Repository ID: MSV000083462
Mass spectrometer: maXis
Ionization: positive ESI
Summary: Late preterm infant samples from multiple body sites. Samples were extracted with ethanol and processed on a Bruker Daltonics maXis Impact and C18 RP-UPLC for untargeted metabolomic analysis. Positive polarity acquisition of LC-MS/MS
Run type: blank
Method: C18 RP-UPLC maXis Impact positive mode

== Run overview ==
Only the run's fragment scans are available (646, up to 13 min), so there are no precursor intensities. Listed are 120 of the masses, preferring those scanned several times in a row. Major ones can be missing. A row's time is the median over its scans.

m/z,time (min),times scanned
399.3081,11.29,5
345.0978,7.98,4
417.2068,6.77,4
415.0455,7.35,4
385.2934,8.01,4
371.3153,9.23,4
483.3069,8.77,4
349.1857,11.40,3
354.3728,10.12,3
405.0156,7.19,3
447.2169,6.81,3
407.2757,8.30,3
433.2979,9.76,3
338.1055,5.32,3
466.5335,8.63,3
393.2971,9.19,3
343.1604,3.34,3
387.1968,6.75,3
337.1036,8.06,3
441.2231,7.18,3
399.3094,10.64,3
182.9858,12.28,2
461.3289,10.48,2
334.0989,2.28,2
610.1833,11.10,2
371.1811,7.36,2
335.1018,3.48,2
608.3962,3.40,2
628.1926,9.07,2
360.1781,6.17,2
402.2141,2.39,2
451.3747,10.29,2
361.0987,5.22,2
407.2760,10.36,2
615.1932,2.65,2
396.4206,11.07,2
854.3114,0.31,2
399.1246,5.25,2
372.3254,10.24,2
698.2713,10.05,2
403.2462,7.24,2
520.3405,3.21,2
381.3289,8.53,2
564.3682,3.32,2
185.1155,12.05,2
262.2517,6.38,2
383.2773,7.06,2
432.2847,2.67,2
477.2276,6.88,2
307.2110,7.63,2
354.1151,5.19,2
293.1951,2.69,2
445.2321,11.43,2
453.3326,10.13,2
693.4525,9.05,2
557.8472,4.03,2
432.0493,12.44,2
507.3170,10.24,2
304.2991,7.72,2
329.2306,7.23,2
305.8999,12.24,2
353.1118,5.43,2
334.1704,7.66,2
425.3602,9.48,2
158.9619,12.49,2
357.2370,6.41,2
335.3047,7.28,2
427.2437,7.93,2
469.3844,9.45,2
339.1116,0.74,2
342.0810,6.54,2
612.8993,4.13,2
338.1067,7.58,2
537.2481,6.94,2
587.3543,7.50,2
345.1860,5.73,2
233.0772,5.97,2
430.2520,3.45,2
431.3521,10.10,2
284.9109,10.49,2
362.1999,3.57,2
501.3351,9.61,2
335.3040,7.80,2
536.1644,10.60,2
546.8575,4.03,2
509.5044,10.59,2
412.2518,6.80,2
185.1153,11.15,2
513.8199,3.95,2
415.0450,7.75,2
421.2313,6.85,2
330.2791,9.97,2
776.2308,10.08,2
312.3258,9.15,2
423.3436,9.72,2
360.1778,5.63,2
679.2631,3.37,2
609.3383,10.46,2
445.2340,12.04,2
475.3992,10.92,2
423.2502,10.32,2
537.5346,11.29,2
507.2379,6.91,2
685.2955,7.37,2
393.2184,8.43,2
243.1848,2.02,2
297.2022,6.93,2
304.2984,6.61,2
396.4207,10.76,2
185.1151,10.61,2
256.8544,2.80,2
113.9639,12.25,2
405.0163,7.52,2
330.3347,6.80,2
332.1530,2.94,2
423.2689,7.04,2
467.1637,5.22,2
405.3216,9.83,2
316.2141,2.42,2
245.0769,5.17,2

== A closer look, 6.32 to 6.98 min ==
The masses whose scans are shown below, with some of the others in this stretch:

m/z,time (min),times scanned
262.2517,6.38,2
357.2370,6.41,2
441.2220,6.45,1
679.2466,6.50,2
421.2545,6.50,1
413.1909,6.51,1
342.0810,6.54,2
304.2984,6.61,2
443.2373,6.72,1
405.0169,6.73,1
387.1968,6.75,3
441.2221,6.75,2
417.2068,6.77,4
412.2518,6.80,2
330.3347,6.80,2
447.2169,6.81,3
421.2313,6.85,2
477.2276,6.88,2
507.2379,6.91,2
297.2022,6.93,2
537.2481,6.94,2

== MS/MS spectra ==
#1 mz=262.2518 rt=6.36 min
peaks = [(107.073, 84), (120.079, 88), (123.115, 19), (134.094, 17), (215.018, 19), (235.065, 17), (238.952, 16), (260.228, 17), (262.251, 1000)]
Tentative formulas, best first: C18H32N+ 0.45. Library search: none.

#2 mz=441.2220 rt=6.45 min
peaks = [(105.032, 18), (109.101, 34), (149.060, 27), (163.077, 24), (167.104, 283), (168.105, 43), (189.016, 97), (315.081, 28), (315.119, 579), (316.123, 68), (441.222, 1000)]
C24H34NaO6+; most likely C24H34O6 as [M+Na]+. No structure assigned.
Fragment ions:
109.101 C8H13+
149.060 C9H9O2+
163.077 C10H11O2+
167.104 C8H16NaO2+
189.016 C8H6NaO4+
315.081 C15H16NaO6+
315.119 C16H20NaO5+
441.222 C24H34NaO6+ precursor
Possible structures for C24H34O6 [M+Na]+ (probability):
bis(2-ethyl-5-oxohexyl) benzene-1,2-dicarboxylate, CCC(CCC(C)=O)COC(=O)c1ccccc1C(=O)OCC(CC)CCC(C)=O: 46%
dioctanoyl benzene-1,2-dicarboxylate, CCCCCCCC(=O)OC(=O)c1ccccc1C(=O)OC(=O)CCCCCCC: 5%
bis(2-ethylhexanoyl) benzene-1,2-dicarboxylate, CCCCC(CC)C(=O)OC(=O)c1ccccc1C(=O)OC(=O)C(CC)CCCC: 4%
none of these: 45%

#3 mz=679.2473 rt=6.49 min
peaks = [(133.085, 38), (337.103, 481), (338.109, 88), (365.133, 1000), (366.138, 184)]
Tentative composition C38H40NaO10+. Another ion of the same compound would help confirm this.

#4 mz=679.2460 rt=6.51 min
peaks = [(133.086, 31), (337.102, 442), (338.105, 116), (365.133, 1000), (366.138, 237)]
Tentative composition C38H40NaO10+. Another ion of the same compound would help confirm this.

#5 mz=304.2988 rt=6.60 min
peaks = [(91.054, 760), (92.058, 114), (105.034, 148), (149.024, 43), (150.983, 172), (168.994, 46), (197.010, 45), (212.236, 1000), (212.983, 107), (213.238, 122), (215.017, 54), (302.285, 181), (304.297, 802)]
Likely Benzododecinium, CCCCCCCCCCCC[N+](C)(C)Cc1ccccc1 or a close isomer (C21H38N, [M]+). Class: Benzene and substituted derivatives. A better scan would help confirm this.
Fragment ions:
91.054 C7H7+
212.236 C14H30N+ (loss of C7H8)
304.297 C21H38N+ precursor

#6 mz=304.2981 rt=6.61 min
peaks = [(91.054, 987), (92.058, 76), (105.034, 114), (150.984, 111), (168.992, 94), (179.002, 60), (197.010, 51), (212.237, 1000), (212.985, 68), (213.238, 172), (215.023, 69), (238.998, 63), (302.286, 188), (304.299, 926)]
Likely Benzododecinium, CCCCCCCCCCCC[N+](C)(C)Cc1ccccc1 or a close isomer (C21H38N, [M]+). Class: Benzene and substituted derivatives. A better scan would help confirm this.
Fragment ions:
91.054 C7H7+
212.237 C14H30N+ (loss of C7H8)
304.299 C21H38N+ precursor

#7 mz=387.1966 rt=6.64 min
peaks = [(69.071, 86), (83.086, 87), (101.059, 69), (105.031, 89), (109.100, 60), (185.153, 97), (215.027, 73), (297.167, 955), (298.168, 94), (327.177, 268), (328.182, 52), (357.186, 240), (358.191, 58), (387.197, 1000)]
Tentative composition C17H32NaO8+.
Fragment ions:
69.071 C5H9+
83.086 C6H11+
101.059 C5H9O2+
105.031 C5H6NaO+
185.153 C11H21O2+
327.177 C15H28NaO6+ (loss of C2H4O2)
357.186 C16H30NaO7+ (loss of CH2O)
387.197 C17H32NaO8+ precursor

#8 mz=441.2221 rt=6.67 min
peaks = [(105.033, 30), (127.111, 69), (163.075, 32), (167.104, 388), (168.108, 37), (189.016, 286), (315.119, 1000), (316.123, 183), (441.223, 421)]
C24H34NaO6+; most likely C24H34O6 as [M+Na]+. No structure assigned.
Fragment ions:
127.111 C8H15O+
167.104 C8H16NaO2+
189.016 C8H6NaO4+
315.119 C16H20NaO5+
441.223 C24H34NaO6+ precursor
Possible structures for C24H34O6 [M+Na]+ (probability):
bis(2-ethyl-5-oxohexyl) benzene-1,2-dicarboxylate, CCC(CCC(C)=O)COC(=O)c1ccccc1C(=O)OCC(CC)CCC(C)=O: 46%
dioctanoyl benzene-1,2-dicarboxylate, CCCCCCCC(=O)OC(=O)c1ccccc1C(=O)OC(=O)CCCCCCC: 5%
bis(2-ethylhexanoyl) benzene-1,2-dicarboxylate, CCCCC(CC)C(=O)OC(=O)c1ccccc1C(=O)OC(=O)C(CC)CCCC: 4%
none of these: 45%

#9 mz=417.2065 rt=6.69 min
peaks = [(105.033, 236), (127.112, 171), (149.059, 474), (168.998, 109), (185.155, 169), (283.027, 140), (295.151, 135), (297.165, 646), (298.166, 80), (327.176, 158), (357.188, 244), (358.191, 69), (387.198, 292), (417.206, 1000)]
Mass differences fit CH2O to 387.198, C2H4O2 to 357.188. No confident formula. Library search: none.

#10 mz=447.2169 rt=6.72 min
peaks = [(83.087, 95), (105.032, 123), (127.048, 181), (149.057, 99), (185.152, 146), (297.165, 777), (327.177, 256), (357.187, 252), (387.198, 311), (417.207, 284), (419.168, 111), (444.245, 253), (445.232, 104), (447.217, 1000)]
Mass differences fit CH2O to 417.207, C2H4O2 to 387.198. By mass alone: 83.087 C6H11+. No confident formula. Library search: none.

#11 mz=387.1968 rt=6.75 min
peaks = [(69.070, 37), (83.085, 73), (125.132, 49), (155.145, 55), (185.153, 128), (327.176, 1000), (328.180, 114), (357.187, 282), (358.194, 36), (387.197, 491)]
Mass differences fit CH2O to 357.187, C2H4O2 to 327.176. Tentative formulas, best first: C26H27O3+ 0.69. If C26H27O3+: peaks explained: 357.187 C25H25O2+, 327.176 C24H23O+, 155.145 C10H19O+, 125.132 C9H17+, 83.085 C6H11+. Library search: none.

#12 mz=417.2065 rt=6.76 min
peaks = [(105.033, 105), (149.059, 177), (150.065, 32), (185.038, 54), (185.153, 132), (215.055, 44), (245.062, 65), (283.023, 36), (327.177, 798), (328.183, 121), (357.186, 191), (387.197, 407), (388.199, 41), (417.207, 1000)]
Mass differences fit CH2O to 387.197, C2H4O2 to 357.186. Tentative formulas, best first: C19H33N2O6S+ 0.08. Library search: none.

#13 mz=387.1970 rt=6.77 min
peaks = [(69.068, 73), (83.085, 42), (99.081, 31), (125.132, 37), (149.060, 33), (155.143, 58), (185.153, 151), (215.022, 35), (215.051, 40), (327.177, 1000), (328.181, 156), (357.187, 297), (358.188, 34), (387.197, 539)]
Mass differences fit CH2O to 357.187, C2H4O2 to 327.177. Tentative formulas, best first: C26H27O3+ 0.67. If C26H27O3+: assigned ions: 357.187 C25H25O2+, 327.177 C24H23O+, 155.143 C10H19O+, 83.085 C6H11+. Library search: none.

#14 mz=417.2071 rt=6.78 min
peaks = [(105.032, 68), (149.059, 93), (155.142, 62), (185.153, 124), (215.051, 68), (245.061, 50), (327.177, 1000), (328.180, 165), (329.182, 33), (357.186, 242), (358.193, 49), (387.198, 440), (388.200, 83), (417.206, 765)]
Mass differences fit CH2O to 387.198, C2H4O2 to 357.186. Tentative formulas, best first: C27H29O4+ 0.68. If C27H29O4+: assigned product ions: 387.198 C26H27O3+, 357.186 C25H25O2+, 327.177 C24H23O+, 245.061 C17H9O2+, 185.153 C11H21O2+, 155.142 C10H19O+, 149.059 C9H9O2+, 105.032 C7H5O+. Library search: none.

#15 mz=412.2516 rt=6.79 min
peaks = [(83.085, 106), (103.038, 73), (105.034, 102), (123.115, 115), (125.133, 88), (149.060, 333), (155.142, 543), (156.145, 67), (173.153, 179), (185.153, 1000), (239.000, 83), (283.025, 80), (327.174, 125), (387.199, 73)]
By mass alone: 125.133 C9H17+, 103.038 C4H7O3+, 83.085 C6H11+. Tentative formulas, best first: C25H34NO4+ 0.16. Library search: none.

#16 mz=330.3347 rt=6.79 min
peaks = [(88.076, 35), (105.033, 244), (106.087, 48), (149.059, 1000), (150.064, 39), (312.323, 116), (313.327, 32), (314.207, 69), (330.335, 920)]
Composition C20H44NO2+; not identified further.

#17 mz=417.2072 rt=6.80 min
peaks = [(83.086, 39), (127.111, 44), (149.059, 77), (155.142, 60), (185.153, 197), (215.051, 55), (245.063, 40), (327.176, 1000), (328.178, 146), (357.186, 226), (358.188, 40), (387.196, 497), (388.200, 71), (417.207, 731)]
Mass differences fit CH2O to 387.196, C2H4O2 to 357.186. No confident formula. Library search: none.

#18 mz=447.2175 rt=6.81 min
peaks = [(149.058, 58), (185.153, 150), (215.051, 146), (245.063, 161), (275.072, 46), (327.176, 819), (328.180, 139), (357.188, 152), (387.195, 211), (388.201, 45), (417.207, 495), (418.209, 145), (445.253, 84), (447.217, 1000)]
Mass differences fit CH2O to 417.207, C2H4O2 to 387.195. No confident formula. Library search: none.

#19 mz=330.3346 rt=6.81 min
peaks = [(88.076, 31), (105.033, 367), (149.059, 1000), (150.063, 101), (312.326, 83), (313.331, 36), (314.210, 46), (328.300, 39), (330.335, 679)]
Composition C20H44NO2+; not identified further.

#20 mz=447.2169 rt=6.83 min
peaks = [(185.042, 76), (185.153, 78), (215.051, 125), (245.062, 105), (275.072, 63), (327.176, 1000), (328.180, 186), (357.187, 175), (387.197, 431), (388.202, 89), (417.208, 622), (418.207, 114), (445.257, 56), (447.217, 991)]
Mass differences fit CH2O to 417.208, C2H4O2 to 387.197. Tentative formulas, best first: C24H32KN4O2+ 0.68. Top candidate: [M+K]+ of C24H32N4O2. If C24H32KN4O2+: fragments: 417.208 C23H30KN4O+, 387.197 C22H28KN4+, 327.176 C19H28KO2+, 275.072 C14H12KN4+, 245.062 C17H9O2+, 185.153 C11H21O2+, 185.042 C4H10KN4O2+. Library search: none.

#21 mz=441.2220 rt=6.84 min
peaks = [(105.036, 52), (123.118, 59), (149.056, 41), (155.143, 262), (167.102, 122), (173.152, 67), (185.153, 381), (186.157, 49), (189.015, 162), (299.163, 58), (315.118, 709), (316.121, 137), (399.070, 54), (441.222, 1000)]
Tentative composition C24H34NaO6+. A better scan would help confirm this.
Fragment ions:
123.118 C9H15+
149.056 C7H10NaO2+
155.143 C10H19O+
173.152 C10H21O2+
185.153 C11H21O2+
189.015 C8H6NaO4+
315.118 C16H20NaO5+
441.222 C24H34NaO6+ precursor
Possible structures for C24H34O6 [M+Na]+ (probability):
bis(2-ethyl-5-oxohexyl) benzene-1,2-dicarboxylate, CCC(CCC(C)=O)COC(=O)c1ccccc1C(=O)OCC(CC)CCC(C)=O: 29%
dioctanoyl benzene-1,2-dicarboxylate, CCCCCCCC(=O)OC(=O)c1ccccc1C(=O)OC(=O)CCCCCCC: 3%
none of these: 68%

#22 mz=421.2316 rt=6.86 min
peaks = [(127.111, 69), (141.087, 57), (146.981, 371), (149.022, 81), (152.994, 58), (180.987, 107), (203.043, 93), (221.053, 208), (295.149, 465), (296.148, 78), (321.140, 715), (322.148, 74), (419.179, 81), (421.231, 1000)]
Likely Tri(butoxyethyl)phosphate, CCCCOCCOP(=O)(OCCOCCCC)OCCOCCCC (C18H39O7P, [M+Na]+).

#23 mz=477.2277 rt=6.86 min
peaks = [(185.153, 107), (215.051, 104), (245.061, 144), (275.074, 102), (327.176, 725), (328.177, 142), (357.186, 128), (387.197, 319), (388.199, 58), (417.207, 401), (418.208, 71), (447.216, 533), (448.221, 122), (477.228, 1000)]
Tentative composition C20H38NaO11+.
Fragment ions:
185.153 C11H21O2+
275.074 C9H16NaO8+
327.176 C15H28NaO6+
357.186 C16H30NaO7+
387.197 C17H32NaO8+ (loss of C3H6O3)
417.207 C18H34NaO9+ (loss of C2H4O2)
447.216 C19H36NaO10+ (loss of CH2O)
477.228 C20H38NaO11+ precursor

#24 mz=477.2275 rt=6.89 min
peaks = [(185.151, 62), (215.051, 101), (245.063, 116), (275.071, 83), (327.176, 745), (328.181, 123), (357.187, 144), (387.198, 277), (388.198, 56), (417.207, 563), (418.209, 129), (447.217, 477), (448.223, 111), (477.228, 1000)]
Tentative composition C20H38NaO11+.
Fragment ions:
275.071 C9H16NaO8+
327.176 C15H28NaO6+
417.207 C18H34NaO9+ (loss of C2H4O2)
447.217 C19H36NaO10+ (loss of CH2O)
477.228 C20H38NaO11+ precursor

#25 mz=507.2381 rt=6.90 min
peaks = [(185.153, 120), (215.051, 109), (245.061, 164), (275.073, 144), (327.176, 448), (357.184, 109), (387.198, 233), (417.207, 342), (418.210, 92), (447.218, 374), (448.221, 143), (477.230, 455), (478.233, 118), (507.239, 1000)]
Mass differences fit CH2O to 477.230, C2H4O2 to 447.218, C6H12O6 to 327.176. Tentative formulas, best first: C30H35O7+ 0.24. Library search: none.

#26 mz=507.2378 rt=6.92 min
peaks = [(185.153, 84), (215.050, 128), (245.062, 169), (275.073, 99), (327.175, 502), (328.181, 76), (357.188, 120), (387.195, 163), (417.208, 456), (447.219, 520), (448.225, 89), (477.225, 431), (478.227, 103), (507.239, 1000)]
Mass differences fit CH2O to 477.225, C2H4O2 to 447.219, C6H12O6 to 327.175. No confident formula. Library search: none.

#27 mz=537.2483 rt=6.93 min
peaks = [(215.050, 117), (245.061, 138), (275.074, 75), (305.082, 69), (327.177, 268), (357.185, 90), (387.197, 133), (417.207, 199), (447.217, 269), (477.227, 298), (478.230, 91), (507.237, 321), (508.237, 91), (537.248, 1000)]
Tentative composition C22H42NaO13+.
Fragment ions:
305.082 C10H18NaO9+
327.177 C15H28NaO6+
357.185 C16H30NaO7+
387.197 C17H32NaO8+
417.207 C18H34NaO9+
447.217 C19H36NaO10+ (loss of C3H6O3)
477.227 C20H38NaO11+ (loss of C2H4O2)
507.237 C21H40NaO12+ (loss of CH2O)
537.248 C22H42NaO13+ precursor

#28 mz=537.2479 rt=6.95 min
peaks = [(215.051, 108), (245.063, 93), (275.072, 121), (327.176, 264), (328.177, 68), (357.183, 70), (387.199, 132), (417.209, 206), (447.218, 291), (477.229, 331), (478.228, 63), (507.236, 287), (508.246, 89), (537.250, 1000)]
Tentative composition C22H42NaO13+.
Fragment ions:
327.176 C15H28NaO6+
447.218 C19H36NaO10+ (loss of C3H6O3)
477.229 C20H38NaO11+ (loss of C2H4O2)
507.236 C21H40NaO12+ (loss of CH2O)
537.250 C22H42NaO13+ precursor

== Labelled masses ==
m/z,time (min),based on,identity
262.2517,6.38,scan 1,unlabelled
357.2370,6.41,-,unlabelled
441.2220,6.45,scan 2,probably C24H34O6 [M+Na]+
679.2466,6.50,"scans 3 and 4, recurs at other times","tentatively C38H40NaO10+ (perhaps background, or a peak's tail)"
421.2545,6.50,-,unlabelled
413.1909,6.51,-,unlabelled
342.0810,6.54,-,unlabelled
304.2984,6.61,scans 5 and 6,"likely Benzododecinium or an isomer, C21H38N [M]+, usually a lab contaminant"
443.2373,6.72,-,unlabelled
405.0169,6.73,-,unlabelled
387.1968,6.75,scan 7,tentatively C17H32NaO8+
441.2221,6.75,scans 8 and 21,probably C24H34O6 [M+Na]+
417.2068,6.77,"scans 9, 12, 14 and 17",unlabelled
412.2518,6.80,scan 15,unlabelled
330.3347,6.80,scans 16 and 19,probably C20H44NO2+
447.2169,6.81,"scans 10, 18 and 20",unlabelled
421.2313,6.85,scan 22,"likely Tri(butoxyethyl)phosphate, C18H39O7P [M+Na]+, usually a lab contaminant"
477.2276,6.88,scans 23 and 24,tentatively C20H38NaO11+
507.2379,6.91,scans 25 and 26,unlabelled
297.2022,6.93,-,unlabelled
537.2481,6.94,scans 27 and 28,tentatively C22H42NaO13+